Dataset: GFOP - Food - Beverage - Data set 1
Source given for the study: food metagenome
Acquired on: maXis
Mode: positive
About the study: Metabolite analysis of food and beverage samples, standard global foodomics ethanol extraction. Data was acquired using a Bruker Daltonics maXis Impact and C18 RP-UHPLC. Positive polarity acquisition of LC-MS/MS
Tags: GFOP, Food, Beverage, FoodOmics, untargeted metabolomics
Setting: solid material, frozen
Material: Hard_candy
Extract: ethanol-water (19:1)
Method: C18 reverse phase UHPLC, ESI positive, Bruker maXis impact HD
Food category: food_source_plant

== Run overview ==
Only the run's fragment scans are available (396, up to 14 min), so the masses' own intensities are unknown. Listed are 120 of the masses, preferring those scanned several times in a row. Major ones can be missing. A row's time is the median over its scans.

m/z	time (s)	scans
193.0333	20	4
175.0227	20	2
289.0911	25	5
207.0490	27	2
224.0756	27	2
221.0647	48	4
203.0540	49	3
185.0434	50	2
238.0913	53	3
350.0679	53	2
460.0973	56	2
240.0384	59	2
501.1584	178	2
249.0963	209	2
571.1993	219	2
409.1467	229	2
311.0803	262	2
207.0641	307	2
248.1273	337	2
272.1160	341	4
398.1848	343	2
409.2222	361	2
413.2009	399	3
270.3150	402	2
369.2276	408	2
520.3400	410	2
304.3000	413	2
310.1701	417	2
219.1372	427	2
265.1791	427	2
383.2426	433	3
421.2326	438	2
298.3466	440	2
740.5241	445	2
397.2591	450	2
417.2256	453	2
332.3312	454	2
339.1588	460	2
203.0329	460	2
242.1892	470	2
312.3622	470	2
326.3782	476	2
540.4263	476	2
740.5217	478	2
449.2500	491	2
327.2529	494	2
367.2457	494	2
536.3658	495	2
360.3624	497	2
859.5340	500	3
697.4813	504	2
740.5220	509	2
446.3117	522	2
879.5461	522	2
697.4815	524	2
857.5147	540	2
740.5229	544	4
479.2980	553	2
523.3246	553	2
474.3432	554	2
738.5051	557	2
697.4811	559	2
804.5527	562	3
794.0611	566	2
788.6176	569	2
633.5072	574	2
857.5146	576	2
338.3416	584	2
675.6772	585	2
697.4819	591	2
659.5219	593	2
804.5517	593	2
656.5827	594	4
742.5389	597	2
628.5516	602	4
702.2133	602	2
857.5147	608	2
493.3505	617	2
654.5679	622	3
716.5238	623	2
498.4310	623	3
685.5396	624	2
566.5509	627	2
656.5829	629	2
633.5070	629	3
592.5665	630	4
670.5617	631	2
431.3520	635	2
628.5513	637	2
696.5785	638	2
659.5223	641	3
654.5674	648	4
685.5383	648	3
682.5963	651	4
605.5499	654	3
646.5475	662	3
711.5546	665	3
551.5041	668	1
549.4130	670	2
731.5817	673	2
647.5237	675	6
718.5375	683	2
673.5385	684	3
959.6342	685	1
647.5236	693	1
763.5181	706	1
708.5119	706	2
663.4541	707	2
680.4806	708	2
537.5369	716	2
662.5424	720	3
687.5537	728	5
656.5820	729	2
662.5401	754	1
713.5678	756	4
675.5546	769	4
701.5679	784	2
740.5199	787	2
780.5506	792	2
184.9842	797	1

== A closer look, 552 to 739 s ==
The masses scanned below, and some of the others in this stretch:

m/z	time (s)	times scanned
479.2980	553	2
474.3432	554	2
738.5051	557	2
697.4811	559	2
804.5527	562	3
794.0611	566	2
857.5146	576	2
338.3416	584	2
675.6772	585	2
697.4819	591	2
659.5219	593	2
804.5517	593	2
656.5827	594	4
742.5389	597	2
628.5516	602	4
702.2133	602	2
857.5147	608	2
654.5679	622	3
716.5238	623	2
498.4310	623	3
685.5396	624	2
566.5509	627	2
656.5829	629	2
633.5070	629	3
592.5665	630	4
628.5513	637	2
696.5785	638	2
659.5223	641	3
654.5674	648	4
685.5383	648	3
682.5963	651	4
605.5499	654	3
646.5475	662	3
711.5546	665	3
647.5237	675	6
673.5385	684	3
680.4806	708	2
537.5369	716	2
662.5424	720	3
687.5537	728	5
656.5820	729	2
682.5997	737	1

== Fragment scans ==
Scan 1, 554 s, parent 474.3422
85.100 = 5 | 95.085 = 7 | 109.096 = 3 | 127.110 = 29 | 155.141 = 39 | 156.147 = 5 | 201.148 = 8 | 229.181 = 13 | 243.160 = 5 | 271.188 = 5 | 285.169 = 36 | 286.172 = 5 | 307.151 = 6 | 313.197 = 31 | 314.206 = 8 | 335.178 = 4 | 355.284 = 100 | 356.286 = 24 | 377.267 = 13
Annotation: Small ions: 95.085 C7H11+, 85.100 C6H13+.

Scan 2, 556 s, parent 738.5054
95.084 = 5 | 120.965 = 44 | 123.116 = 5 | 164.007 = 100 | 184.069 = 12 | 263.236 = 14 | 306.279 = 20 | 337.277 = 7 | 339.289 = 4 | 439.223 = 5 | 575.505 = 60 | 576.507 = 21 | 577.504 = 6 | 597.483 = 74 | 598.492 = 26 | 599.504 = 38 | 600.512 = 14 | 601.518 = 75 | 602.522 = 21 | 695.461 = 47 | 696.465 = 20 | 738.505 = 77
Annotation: Neutral losses: C2H8NO4P to 597.483. Small ions: 123.116 C9H15+, 95.084 C7H11+.

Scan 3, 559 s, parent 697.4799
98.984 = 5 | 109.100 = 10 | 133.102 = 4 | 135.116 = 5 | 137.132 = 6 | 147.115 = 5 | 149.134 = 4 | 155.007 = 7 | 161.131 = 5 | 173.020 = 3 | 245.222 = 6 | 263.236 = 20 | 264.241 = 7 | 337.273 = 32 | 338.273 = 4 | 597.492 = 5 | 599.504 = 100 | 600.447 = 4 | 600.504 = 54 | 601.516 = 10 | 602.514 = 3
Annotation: Peaks explained: 337.273 C21H37O3+, 263.236 C18H31O+. Composition C39H70O8P+; not identified further. (p = 0.98) Class: Glycerophospholipids.

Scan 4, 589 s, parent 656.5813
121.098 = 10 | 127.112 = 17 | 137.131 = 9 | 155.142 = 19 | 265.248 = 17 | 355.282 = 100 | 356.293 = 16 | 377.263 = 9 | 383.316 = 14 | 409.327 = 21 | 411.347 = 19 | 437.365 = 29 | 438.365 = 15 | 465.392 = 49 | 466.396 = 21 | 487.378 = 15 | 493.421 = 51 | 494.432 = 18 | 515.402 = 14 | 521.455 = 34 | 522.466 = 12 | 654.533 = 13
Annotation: C39H78NO6+; most likely C39H74O6 as [M+NH4]+. No structure assigned.

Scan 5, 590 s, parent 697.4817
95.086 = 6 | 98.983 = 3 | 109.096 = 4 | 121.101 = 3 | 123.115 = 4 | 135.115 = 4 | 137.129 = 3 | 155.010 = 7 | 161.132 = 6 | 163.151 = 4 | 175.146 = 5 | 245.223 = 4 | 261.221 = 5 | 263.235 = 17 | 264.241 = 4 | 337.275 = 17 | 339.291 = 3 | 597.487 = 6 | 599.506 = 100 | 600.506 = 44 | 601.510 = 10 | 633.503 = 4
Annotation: Composition C39H70O8P+; not identified further.

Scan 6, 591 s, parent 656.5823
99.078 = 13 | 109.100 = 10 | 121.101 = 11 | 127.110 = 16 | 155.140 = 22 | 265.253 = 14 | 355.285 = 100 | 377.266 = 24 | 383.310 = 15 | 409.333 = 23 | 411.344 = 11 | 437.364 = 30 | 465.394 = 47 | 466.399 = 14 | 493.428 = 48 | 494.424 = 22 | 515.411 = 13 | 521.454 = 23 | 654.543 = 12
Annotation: Composition C39H78NO6+; not identified further. Some main peaks are unassigned, so the spectrum may be mixed.

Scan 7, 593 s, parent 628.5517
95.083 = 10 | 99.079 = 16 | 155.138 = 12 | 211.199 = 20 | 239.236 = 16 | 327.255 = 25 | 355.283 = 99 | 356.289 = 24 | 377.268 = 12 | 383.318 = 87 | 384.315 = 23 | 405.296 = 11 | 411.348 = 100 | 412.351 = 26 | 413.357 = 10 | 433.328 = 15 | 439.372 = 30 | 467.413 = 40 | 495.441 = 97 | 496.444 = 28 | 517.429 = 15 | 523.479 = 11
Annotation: Composition C37H74NO6+; not identified further. This scan alone may not settle the call.

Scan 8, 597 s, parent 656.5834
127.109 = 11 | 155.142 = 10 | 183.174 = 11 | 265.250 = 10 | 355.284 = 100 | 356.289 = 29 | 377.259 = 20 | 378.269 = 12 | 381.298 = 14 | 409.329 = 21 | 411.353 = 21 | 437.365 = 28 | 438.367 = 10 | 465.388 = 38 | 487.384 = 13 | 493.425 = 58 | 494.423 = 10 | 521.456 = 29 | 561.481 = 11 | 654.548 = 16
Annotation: Composition C39H78NO6+; not identified further. Some main peaks are unassigned, so the spectrum may be mixed.

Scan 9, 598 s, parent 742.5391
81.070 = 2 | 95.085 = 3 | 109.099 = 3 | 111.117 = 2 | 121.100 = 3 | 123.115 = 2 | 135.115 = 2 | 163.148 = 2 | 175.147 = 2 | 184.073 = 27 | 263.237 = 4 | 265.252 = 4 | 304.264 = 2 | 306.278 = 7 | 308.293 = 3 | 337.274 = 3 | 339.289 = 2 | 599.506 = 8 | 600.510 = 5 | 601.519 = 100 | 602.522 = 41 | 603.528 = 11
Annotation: Composition C41H77NO8P+; not identified further.

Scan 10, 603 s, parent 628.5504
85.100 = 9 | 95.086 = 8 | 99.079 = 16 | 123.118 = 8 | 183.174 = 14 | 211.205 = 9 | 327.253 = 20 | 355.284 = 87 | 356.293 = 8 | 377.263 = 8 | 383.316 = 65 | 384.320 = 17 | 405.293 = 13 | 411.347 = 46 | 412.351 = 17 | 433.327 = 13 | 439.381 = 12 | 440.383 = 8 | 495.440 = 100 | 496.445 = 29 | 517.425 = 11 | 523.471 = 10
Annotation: Tentative composition C37H74NO6+. This ion alone may not settle the call.

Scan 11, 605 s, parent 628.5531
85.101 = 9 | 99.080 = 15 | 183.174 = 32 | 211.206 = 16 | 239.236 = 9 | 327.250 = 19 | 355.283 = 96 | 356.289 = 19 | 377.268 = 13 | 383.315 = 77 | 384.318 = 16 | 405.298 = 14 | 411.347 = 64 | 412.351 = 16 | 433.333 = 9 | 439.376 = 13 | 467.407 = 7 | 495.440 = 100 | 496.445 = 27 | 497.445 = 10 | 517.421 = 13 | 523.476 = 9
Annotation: Composition C37H74NO6+; not identified further.

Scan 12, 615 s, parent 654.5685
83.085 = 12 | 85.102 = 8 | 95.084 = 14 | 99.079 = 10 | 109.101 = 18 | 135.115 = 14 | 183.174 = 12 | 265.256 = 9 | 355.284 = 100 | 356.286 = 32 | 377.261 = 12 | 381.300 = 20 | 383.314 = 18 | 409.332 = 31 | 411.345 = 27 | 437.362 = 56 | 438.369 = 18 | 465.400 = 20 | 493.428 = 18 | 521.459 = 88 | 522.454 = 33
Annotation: Tentative composition C39H76NO6+. This scan alone may not settle the call.

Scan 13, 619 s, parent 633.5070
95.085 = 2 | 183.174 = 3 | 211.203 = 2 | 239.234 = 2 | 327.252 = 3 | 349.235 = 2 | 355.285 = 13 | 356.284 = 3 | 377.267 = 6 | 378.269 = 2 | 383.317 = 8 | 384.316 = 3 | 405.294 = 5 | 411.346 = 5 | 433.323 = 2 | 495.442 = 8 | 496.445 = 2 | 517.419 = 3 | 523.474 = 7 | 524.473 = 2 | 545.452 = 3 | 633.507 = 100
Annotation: Small ions: 95.085 C7H11+.

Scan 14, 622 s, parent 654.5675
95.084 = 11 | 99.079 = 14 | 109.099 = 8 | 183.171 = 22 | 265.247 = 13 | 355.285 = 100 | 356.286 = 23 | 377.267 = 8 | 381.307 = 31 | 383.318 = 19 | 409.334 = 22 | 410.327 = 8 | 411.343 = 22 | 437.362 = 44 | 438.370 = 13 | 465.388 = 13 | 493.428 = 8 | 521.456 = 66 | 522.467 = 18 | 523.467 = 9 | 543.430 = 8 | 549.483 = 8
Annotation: Composition C39H76NO6+; not identified further. (p = 0.94) Class: Glycerolipids. This scan alone may not settle the call.

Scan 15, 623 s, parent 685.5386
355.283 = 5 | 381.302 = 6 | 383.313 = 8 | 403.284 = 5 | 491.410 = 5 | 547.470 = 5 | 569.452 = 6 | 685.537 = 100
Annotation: Assigned ions: 569.452 C37H61O4+, 547.470 C35H63O4+, 383.313 C23H43O4+, 355.283 C21H39O4+. Tentative composition C43H73O6+. (p = 0.71)

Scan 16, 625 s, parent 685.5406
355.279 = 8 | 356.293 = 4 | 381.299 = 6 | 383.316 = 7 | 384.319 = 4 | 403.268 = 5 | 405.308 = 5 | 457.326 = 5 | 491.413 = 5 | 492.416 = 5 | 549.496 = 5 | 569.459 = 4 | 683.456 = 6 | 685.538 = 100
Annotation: Tentative composition C43H73O6+. This scan alone may not settle the call.

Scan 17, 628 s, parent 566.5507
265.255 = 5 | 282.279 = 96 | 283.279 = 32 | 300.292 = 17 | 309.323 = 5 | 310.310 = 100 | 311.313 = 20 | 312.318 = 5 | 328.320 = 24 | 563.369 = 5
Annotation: Composition C36H72NO3+; not identified further. This scan alone may not settle the call.

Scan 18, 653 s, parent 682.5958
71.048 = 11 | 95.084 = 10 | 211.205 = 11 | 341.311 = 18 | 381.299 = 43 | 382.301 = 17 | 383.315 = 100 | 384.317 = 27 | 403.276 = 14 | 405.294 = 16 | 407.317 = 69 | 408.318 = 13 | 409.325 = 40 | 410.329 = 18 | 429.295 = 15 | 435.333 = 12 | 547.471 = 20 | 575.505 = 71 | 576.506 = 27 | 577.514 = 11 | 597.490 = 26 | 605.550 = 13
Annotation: Composition C41H80NO6+; not identified further. This scan alone may not settle the call.

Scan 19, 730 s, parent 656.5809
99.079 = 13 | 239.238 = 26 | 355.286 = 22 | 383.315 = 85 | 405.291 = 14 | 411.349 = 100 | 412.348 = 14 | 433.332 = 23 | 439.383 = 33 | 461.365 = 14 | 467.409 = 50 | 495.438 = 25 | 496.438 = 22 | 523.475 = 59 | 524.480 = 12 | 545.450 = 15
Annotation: Composition C39H78NO6+; not identified further.

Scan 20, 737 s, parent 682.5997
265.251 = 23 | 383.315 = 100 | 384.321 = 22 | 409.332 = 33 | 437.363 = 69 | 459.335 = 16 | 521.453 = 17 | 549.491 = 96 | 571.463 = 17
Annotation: Tentative composition C41H80NO6+. This ion alone may not settle the call.

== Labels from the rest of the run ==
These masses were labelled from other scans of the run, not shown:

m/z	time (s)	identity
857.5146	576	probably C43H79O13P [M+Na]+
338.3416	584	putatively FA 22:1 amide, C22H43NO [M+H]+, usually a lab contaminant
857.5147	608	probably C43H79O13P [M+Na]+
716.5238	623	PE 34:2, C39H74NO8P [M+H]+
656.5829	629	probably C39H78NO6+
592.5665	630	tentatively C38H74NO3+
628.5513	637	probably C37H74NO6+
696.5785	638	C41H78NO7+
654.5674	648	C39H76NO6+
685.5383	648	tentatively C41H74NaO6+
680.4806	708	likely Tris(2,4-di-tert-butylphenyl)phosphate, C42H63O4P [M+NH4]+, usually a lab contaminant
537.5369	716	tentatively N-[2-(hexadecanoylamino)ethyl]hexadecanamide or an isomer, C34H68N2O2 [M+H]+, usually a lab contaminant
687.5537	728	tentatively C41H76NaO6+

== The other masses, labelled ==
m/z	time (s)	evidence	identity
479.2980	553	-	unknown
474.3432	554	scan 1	unknown
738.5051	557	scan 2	unknown
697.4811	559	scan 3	C39H70O8P+
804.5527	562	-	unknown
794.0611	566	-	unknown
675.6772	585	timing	probably [2M+H]+ of the molecule that gives 338.3416 (putatively FA 22:1 amide), usually a lab contaminant
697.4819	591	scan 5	probably C39H70O8P+
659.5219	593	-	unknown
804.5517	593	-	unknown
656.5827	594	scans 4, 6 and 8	probably C39H74O6 [M+NH4]+
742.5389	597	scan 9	probably C41H77NO8P+
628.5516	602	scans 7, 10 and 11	probably C37H74NO6+
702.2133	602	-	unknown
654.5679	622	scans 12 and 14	tentatively C39H76NO6+
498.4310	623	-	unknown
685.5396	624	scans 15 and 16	tentatively C43H73O6+
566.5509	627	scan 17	probably C36H72NO3+
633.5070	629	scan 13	unknown
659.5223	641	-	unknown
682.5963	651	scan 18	probably C41H80NO6+
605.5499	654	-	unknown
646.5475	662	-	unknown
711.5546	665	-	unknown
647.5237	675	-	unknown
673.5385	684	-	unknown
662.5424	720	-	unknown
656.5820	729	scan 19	probably C39H78NO6+
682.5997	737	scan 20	tentatively C41H80NO6+

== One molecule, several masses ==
- At 584 s, 2 masses probably come from one molecule, putatively FA 22:1 amide (C22H43NO), usually a lab contaminant: 338.3416 [M+H]+ and 675.6772 [2M+H]+.